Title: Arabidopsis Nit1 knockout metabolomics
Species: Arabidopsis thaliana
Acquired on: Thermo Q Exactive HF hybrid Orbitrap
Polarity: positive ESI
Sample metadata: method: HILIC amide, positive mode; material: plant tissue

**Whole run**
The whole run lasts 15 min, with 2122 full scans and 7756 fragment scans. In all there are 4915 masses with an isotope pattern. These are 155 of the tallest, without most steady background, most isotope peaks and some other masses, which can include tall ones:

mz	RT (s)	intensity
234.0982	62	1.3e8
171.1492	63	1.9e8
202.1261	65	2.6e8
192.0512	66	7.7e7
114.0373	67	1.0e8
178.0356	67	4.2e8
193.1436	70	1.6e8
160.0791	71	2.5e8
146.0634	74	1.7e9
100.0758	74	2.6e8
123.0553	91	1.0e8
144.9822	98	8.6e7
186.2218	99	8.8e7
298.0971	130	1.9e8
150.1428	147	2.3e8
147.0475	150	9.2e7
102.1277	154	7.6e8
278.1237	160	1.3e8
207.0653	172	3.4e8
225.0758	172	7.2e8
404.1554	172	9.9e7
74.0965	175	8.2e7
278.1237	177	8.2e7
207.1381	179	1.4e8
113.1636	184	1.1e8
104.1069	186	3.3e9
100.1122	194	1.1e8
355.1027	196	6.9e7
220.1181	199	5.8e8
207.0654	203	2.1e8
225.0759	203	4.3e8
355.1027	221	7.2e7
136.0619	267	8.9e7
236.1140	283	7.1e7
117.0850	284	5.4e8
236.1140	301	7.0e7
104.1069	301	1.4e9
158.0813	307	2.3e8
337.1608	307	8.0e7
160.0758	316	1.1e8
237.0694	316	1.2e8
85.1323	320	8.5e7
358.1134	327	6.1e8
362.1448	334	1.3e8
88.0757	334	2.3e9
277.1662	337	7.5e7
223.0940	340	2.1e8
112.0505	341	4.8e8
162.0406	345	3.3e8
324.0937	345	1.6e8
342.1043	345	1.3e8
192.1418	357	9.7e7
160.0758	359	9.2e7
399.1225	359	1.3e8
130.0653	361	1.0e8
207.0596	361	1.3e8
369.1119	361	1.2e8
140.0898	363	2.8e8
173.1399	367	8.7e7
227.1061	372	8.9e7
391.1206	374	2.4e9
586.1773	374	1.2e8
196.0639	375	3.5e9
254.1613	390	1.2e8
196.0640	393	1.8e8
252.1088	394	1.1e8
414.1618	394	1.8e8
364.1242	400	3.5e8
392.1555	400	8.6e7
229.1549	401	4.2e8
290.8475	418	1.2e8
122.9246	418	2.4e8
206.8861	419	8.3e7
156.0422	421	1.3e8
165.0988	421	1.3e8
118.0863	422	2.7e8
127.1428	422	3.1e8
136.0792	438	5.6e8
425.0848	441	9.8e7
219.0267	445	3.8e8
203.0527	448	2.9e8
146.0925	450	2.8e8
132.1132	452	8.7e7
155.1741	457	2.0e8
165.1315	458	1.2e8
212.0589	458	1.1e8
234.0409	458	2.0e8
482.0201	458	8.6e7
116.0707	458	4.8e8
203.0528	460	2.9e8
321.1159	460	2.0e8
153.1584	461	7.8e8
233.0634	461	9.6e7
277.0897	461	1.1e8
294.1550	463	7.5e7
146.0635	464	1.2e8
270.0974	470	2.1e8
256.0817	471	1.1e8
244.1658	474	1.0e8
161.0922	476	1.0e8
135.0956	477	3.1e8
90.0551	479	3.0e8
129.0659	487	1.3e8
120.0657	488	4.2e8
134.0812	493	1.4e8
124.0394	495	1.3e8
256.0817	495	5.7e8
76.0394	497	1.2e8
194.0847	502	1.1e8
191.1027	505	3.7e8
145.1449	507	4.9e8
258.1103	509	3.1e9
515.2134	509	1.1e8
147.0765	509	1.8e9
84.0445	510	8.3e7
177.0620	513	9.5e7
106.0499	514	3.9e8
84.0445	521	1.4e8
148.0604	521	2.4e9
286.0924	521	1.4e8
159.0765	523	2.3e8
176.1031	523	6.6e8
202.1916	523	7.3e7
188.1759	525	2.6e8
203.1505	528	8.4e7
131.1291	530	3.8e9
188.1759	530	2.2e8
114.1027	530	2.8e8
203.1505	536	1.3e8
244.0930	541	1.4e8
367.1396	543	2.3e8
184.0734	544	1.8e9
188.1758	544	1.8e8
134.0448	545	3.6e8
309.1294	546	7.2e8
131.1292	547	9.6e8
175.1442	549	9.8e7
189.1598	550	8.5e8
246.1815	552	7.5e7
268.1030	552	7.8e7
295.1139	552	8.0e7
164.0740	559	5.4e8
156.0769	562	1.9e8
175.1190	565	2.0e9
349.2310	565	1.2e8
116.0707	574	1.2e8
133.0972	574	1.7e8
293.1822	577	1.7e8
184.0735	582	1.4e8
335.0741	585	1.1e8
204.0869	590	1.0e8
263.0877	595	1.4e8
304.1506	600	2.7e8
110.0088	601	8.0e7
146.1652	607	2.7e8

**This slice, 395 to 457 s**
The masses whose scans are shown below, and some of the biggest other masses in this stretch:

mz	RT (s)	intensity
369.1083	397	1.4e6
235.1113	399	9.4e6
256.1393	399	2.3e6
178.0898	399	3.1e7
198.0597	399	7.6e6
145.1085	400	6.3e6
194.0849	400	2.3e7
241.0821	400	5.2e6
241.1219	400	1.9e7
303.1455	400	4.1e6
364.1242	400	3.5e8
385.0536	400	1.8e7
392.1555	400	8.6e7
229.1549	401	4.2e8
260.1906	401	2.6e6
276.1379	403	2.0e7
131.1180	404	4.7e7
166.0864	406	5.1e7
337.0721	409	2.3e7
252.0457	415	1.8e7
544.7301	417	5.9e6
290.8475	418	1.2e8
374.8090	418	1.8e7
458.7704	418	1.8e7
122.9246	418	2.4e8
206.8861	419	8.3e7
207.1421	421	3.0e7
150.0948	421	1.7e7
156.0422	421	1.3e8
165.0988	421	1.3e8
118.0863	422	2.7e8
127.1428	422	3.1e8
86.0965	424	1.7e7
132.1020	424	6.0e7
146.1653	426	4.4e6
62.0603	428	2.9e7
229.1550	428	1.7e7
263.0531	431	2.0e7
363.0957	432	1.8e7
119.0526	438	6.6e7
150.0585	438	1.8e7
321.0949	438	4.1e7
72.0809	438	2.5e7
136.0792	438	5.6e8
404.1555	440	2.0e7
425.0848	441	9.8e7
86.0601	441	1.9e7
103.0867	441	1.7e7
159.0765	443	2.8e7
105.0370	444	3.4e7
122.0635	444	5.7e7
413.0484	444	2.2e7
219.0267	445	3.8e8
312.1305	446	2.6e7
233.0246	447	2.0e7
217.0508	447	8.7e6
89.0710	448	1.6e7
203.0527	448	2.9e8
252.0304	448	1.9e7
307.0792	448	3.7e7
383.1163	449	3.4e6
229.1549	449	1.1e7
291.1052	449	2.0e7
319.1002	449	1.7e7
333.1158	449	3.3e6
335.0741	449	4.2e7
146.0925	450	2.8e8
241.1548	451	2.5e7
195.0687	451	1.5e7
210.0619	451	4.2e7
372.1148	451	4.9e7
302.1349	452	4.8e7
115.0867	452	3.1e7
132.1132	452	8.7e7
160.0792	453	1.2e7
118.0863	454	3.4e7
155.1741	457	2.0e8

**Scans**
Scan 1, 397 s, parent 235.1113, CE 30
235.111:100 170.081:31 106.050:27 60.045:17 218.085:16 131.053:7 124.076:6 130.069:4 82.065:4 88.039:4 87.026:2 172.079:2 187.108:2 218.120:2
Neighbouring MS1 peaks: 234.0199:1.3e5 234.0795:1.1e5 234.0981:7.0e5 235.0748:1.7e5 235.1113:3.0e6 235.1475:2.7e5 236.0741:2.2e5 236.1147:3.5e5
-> Assigned ions: 218.085 C9H16NO3S+, 170.081 C8H12NO3+, 131.053 C6H11OS+, 124.076 C7H10NO+, 106.050 C3H8NO3+, 60.045 C2H6NO+. C9H19N2O3S+; most likely C9H18N2O3S as [M+H]+. No structure assigned. (p = 0.97) Likely class: Carboxylic acids and derivatives.

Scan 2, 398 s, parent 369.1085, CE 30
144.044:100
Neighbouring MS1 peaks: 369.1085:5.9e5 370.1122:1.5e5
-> Ion formula probably C19H17N2O6+. (p = 0.60)

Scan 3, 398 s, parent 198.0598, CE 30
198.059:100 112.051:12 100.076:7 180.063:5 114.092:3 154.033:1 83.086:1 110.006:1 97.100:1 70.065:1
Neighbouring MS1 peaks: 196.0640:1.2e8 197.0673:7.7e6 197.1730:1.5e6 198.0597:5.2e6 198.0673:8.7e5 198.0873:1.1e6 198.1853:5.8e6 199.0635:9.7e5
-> Peaks explained: 154.033 C4H9FNO2S+, 114.092 C6H12NO+, 100.076 C5H10NO+, 83.086 C6H11+, 70.065 C4H8N+. Ion formula probably C6H13FNO3S+. The spectrum may be mixed.

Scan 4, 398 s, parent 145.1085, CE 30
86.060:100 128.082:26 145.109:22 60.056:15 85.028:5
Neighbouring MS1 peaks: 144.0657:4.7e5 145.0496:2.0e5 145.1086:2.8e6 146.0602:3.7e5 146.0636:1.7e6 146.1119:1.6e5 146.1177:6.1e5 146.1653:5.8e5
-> Fragments: 128.082 C5H10N3O+, 86.060 C4H8NO+. [M+H]+ of C5H12N4O, probably 4-guanidinobutanamide, NC(=O)CCCN=C(N)N. (p = 0.82).
Ranked candidates for C5H12N4O [M+H]+: 4-guanidinobutanamide, NC(=O)CCCN=C(N)N (82%); other (18%)

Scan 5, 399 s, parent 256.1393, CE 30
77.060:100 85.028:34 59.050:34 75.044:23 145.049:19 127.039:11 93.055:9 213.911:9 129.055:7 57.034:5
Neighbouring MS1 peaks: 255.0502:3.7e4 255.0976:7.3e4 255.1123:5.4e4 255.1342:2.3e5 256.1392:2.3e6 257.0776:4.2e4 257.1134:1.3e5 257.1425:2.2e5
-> Assigned ions: 85.028 C4H5O2+, 77.060 C3H9O2+. Ion formula C9H22NO7+; adduct and structure open. (p = 1.00)

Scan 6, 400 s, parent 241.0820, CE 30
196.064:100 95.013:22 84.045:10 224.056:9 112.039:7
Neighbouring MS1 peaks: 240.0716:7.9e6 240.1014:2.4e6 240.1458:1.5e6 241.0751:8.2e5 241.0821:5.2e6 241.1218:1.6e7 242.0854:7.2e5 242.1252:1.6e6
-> Assigned ions: 224.056 C10H10NO5+, 112.039 C5H6NO2+, 95.013 C5H3O2+, 84.045 C4H6NO+. C10H13N2O5+; most likely C10H12N2O5 as [M+H]+. No structure assigned. Much of the strong signal is not assigned to this ion. The spectrum may be mixed.

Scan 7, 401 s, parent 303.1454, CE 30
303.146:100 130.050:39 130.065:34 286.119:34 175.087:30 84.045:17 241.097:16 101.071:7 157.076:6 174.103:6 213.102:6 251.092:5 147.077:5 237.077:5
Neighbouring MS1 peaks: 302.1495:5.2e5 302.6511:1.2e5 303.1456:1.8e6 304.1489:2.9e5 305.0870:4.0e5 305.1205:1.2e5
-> Assigned ions: 130.065 C9H8N+, 130.050 C5H8NO3+. Ion formula C15H19N4O3+; adduct and structure open. (p = 0.95)

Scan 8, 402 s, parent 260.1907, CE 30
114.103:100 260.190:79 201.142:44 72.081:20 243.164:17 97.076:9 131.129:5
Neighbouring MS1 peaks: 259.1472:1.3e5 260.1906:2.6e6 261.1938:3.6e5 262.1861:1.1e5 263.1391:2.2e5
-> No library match. Ranked ion formulas (unconfirmed): C11H26N5S+, score 0.61. If right, neutral C11H25N5S, [M+H]+. If C11H26N5S+: assigned ions: 201.142 C10H21N2S+, 114.103 C5H12N3+, 72.081 C4H10N+. Mass differences fit NH3 to 243.164.

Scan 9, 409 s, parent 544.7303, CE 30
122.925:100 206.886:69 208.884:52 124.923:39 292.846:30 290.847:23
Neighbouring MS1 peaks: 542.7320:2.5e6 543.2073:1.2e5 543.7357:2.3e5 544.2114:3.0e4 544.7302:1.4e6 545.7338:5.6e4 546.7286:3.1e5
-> Reads as inorganic or metal-containing ion. (p = 0.80)

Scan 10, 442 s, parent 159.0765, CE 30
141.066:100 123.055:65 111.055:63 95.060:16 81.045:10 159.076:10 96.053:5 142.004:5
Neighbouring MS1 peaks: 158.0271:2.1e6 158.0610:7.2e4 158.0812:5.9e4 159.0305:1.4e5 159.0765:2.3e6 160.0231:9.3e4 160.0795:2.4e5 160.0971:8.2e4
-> Peaks explained: 141.066 C6H9N2O2+, 123.055 C6H7N2O+. [M+H]+ of C6H10N2O3, probably 1-(1H-imidazol-4-yl)propane-1,2,3-triol, OCC(O)C(O)c1c[nH]cn1. (p = 0.75).
Ranked candidates for C6H10N2O3 [M+H]+: 1-(1H-imidazol-4-yl)propane-1,2,3-triol, OCC(O)C(O)c1c[nH]cn1 (75%); other (25%)

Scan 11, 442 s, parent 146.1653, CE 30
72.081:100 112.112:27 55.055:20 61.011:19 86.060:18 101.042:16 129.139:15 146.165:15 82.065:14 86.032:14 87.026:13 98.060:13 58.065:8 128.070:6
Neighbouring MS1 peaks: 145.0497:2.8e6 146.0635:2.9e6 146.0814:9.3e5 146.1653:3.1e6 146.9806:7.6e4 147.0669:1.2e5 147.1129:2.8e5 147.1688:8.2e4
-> Peaks explained: 129.139 C7H17N2+, 72.081 C4H10N+, 58.065 C3H8N+, 55.055 C4H7+. Likely spermidine, NCCCCNCCCN or a close isomer (C7H19N3, [M+H]+). (p = 0.90) Likely class: Organonitrogen compounds. The spectrum may be mixed.
Ranked candidates for C7H19N3 [M+H]+: spermidine, NCCCCNCCCN (45%); other (55%)

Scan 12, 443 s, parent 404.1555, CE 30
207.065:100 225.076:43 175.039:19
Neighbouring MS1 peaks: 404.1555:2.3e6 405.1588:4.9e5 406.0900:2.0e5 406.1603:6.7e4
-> Fragments: 225.076 C11H13O5+, 207.065 C11H11O4+, 175.039 C10H7O3+. [M+NH4]+ of C17H22O10; a weak lead is Sinapic acid O-glucoside, COc1cc(C=CC(=O)O)cc(OC)c1OC1OC(CO)C(O)C(O)C1O or something close to it. (p = 0.52).
Ranked candidates for C17H22O10 [M+NH4]+: Sinapic acid O-glucoside, COc1cc(C=CC(=O)O)cc(OC)c1OC1OC(CO)C(O)C(O)C1O (26%); Sinapoylhexoside, COc1cc(C=CC(=O)OC2OC(CO)C(O)C(O)C2O)cc(OC)c1O (26%); other (48%)

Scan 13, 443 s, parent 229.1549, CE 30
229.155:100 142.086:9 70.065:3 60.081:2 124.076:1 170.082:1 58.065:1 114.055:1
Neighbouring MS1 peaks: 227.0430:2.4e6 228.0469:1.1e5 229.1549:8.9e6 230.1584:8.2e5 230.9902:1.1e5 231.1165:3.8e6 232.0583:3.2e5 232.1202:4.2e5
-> Peaks explained: 142.086 C7H12NO2+, 70.065 C4H8N+. [M]+ of C11H21N2O3, probably Tmap, CC(C(=O)N1CCCC1C(=O)[O-])[N+](C)(C)C. (p = 0.71). Likely class: Carboxylic acids and derivatives.
Ranked candidates for C11H20N2O3 [M]+: Tmap, CC(C(=O)N1CCCC1C(=O)[O-])[N+](C)(C)C (71%); other (29%)

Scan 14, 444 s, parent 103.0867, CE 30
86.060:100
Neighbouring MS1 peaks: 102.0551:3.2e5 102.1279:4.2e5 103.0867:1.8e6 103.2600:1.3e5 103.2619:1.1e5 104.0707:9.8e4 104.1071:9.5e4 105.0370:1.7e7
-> [M+H]+ of C4H10N2O, probably Gabamide, NCCCC(N)=O. (p = 0.79).
Ranked candidates for C4H10N2O [M+H]+: Gabamide, NCCCC(N)=O (79%); other (21%)

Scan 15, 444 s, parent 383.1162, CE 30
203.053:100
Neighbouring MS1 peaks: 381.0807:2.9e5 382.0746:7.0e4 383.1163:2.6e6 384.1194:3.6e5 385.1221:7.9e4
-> Ion formula probably C12H24NaO12+. A better scan would help confirm this. (p = 0.81)

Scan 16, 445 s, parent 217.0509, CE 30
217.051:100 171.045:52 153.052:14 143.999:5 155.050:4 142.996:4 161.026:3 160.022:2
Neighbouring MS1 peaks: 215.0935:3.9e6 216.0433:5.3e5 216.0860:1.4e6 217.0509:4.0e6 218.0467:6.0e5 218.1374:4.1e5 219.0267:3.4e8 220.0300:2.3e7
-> Fragment formulas: 171.045 C6H12NaO2S+, 153.052 C6H10NaO3+. Ion formula probably C7H14NaO4S+. (p = 0.57)

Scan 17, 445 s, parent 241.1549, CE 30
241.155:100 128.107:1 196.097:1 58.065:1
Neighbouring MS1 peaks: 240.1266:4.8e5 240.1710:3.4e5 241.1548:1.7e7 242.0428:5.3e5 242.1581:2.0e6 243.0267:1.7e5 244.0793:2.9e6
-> C12H21N2O3+; most likely C12H20N2O3 as [M+H]+. No structure assigned. (p = 0.78)

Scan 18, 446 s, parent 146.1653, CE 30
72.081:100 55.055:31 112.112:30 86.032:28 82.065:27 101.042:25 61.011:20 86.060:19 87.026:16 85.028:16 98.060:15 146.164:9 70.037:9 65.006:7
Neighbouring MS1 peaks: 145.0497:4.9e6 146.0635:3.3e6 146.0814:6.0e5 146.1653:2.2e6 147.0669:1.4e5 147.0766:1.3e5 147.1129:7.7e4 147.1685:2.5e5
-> Ion formula C7H20N3+; adduct and structure open. A better scan would help confirm this. Much of the strong signal is not assigned to this ion. The spectrum may be mixed.

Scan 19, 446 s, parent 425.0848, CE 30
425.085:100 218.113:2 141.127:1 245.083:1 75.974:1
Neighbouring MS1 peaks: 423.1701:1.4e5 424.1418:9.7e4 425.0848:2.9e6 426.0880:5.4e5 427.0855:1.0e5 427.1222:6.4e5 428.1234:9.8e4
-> Comes out with scan 12, and together they fit one molecule, C17H22O10, as [M+NH4]+ there and [M+K]+ here. That would make the ion C17H22KO10+.

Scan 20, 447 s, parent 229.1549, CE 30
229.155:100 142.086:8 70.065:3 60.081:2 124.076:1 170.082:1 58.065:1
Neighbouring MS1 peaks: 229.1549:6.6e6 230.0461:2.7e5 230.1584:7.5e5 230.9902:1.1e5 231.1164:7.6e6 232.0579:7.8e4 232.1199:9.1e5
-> Fragment formulas: 142.086 C7H12NO2+, 124.076 C7H10NO+, 70.065 C4H8N+, 60.081 C3H10N+. [M]+ of C11H21N2O3, probably Tmap, CC(C(=O)N1CCCC1C(=O)[O-])[N+](C)(C)C. (p = 0.71).
Ranked candidates for C11H20N2O3 [M]+: Tmap, CC(C(=O)N1CCCC1C(=O)[O-])[N+](C)(C)C (71%); other (29%)

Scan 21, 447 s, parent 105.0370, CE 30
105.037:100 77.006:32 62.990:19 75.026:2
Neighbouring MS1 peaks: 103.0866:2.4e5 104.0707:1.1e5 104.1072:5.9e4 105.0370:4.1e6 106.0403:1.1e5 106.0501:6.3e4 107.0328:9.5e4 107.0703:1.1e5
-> Peaks explained: 77.006 C2H5OS+, 75.026 C3H7S+, 62.990 CH3OS+. C4H9OS+; most likely C4H8OS as [M+H]+. No structure assigned. (p = 0.89).
Ranked candidates for C4H8OS [M+H]+: tetrahydrothiophene 1-oxide, O=S1CCCC1 (38%); other (62%)

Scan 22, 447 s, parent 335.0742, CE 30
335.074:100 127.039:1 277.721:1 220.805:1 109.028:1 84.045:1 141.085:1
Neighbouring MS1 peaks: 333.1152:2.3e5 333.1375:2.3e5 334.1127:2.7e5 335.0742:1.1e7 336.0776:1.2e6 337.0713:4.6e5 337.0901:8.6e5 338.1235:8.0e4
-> Fragment formulas: 127.039 C6H7O3+, 109.028 C6H5O2+. Ion formula probably C9H20O11P+.

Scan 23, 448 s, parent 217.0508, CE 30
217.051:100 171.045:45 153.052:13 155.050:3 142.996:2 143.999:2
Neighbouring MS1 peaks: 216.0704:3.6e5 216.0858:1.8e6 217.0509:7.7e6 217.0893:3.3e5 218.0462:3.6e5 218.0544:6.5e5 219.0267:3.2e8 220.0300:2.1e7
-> Ion formula probably C7H14NaO4S+. (p = 0.57)

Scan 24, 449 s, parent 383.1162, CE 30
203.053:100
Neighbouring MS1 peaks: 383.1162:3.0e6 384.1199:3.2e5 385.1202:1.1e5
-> Ion formula probably C12H24NaO12+. (p = 0.82)

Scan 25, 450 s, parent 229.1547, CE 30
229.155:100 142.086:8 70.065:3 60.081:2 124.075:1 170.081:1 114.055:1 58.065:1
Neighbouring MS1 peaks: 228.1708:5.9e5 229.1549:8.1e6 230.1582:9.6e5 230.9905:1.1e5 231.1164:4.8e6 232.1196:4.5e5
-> [M]+ of C11H21N2O3, probably Tmap, CC(C(=O)N1CCCC1C(=O)[O-])[N+](C)(C)C. (p = 0.71). Likely class: Carboxylic acids and derivatives.
Ranked candidates for C11H20N2O3 [M]+: Tmap, CC(C(=O)N1CCCC1C(=O)[O-])[N+](C)(C)C (71%); other (29%)

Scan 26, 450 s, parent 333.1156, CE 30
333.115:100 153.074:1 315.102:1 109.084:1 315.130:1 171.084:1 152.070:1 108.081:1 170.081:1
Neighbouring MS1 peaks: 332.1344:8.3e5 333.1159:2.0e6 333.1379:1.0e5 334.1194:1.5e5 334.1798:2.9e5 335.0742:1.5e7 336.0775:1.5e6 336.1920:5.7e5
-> Ion formula probably C12H22NaO9+. A better scan would help confirm this.

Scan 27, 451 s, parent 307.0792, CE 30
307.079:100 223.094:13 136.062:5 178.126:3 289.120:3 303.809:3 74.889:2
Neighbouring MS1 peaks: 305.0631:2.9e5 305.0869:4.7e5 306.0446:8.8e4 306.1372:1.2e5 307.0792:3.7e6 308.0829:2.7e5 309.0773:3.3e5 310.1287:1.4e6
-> Ion formula probably C10H20KO8+. Another ion of the same compound would help confirm this.

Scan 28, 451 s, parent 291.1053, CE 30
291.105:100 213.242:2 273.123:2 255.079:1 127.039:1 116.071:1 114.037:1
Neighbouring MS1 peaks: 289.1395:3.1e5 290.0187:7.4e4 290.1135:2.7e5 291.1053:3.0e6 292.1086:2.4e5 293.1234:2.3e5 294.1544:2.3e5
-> Ion formula C10H20NaO8+; adduct and structure open. Another ion of the same compound would help confirm this.

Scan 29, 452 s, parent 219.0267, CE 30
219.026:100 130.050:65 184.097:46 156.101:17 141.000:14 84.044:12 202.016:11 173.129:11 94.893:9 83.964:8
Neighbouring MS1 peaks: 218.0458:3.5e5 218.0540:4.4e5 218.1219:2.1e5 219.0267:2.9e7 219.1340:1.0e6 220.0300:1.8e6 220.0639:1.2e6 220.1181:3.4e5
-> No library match. No confident formula. By mass alone: 130.050 C5H8NO3+, 84.044 C4H6NO+. Possible markers: 84.044 (glutamate or glutamine fragment).

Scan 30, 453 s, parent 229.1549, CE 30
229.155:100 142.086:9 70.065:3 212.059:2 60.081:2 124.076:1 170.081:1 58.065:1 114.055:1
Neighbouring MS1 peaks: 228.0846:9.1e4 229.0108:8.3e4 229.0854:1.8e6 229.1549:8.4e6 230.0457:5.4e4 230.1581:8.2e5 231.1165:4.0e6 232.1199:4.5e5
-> Peaks explained: 142.086 C7H12NO2+, 70.065 C4H8N+, 60.081 C3H10N+. Tentatively Tmap, CC(C(=O)N1CCCC1C(=O)[O-])[N+](C)(C)C (C11H21N2O3, [M]+). (p = 0.70).
Ranked candidates for C11H20N2O3 [M]+: Tmap, CC(C(=O)N1CCCC1C(=O)[O-])[N+](C)(C)C (70%); other (30%)

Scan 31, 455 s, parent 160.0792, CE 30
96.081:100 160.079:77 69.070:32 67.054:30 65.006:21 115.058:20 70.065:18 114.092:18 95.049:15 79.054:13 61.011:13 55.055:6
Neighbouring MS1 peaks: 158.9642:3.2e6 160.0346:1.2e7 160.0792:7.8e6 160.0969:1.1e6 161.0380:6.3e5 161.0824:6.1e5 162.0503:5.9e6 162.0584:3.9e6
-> Peaks explained: 96.081 C6H10N+, 69.070 C5H9+. C7H14NOS+; most likely C7H13NOS as [M+H]+. No structure assigned. (p = 0.90) The spectrum may be mixed.
Ranked candidates for C7H13NOS [M+H]+: 6-methylsulfinylhexanenitrile, C[S+]([O-])CCCCCC#N (41%); 6-(methylthio)hexanenitrile oxide, CSCCCCCC#[N+][O-] (9%); other (50%)

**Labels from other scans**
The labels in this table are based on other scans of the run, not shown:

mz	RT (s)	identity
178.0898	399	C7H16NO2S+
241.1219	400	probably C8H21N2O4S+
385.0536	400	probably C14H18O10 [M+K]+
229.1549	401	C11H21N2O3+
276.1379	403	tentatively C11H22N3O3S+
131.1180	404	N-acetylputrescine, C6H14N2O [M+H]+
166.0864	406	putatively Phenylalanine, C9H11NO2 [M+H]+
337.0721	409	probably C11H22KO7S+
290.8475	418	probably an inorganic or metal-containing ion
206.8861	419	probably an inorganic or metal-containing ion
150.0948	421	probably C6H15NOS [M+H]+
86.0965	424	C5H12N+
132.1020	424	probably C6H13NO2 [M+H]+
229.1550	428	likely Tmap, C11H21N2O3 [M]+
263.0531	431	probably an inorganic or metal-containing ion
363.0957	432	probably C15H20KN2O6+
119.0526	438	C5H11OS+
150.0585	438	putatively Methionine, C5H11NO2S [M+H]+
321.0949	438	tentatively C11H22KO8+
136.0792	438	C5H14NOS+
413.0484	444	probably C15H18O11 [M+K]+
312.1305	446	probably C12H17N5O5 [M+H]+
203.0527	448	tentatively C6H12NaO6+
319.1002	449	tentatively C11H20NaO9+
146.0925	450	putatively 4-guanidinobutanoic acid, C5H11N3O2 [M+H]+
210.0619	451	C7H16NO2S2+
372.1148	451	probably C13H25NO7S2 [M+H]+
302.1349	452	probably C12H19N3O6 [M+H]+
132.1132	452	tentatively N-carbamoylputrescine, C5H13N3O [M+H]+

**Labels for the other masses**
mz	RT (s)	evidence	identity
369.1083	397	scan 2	tentatively C19H17N2O6+
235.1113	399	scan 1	probably C9H18N2O3S [M+H]+
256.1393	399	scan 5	C9H22NO7+
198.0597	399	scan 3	tentatively C6H13FNO3S+ (the spectrum may be mixed)
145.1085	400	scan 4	likely 4-guanidinobutanamide, C5H12N4O [M+H]+
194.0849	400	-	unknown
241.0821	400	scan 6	probably C10H12N2O5 [M+H]+ (the spectrum may be mixed)
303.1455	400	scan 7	C15H19N4O3+
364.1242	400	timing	probably [M+NH4]+ of the molecule that gives 385.0536 (C14H18O10)
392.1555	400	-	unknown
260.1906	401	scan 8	unknown
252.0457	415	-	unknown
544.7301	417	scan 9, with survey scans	probably an isotope peak of 542.7319
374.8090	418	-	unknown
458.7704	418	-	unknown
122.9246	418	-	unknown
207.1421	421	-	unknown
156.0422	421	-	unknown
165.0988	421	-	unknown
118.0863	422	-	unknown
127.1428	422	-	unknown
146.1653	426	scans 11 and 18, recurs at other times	likely spermidine or an isomer, C7H19N3 [M+H]+ (the spectrum may be mixed) (perhaps background, or a peak's tail)
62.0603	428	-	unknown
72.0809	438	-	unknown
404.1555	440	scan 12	tentatively Sinapic acid O-glucoside or an isomer, C17H22O10 [M+NH4]+
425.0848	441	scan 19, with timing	probably [M+K]+ of the molecule that gives 404.1555 (tentatively Sinapic acid O-glucoside or an isomer)
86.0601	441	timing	probably [M+H-NH3]+ of the molecule that gives 103.0867 (likely Gabamide)
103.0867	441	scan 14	likely Gabamide, C4H10N2O [M+H]+
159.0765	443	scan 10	likely 1-(1H-imidazol-4-yl)propane-1,2,3-triol, C6H10N2O3 [M+H]+
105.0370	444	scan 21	probably C4H8OS [M+H]+
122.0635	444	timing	probably [M+NH4]+ of the molecule that gives 105.0370 (C4H8OS)
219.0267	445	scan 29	unknown
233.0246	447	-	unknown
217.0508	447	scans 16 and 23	tentatively C7H14NaO4S+
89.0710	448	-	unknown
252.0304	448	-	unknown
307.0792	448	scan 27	tentatively C10H20KO8+
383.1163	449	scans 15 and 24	tentatively C12H24NaO12+
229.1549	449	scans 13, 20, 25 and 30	likely Tmap, C11H21N2O3 [M]+
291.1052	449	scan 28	probably C10H20NaO8+
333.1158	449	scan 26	tentatively C12H22NaO9+
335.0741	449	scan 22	tentatively C9H20O11P+
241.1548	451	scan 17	probably C12H20N2O3 [M+H]+
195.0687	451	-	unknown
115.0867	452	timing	probably [M+H-NH3]+ of the molecule that gives 132.1132 (tentatively N-carbamoylputrescine)
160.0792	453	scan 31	probably C7H13NOS [M+H]+ (the spectrum may be mixed)
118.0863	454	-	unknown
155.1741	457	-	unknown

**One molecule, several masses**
- At 400 s, 2 masses probably come from one molecule, C14H18O10: 385.0536 [M+K]+ and 364.1242 [M+NH4]+.
- At 440 s, 2 masses probably come from one molecule, tentatively Sinapic acid O-glucoside or an isomer (C17H22O10): 404.1555 [M+NH4]+ and 425.0848 [M+K]+.
- At 441 s, 2 masses probably come from one molecule, likely Gabamide (C4H10N2O): 103.0867 [M+H]+ and 86.0601 [M+H-NH3]+.
- At 444 s, 2 masses probably come from one molecule, C4H8OS: 105.0370 [M+H]+ and 122.0635 [M+NH4]+.
- At 452 s, 2 masses probably come from one molecule, tentatively N-carbamoylputrescine (C5H13N3O): 132.1132 [M+H]+ and 115.0867 [M+H-NH3]+.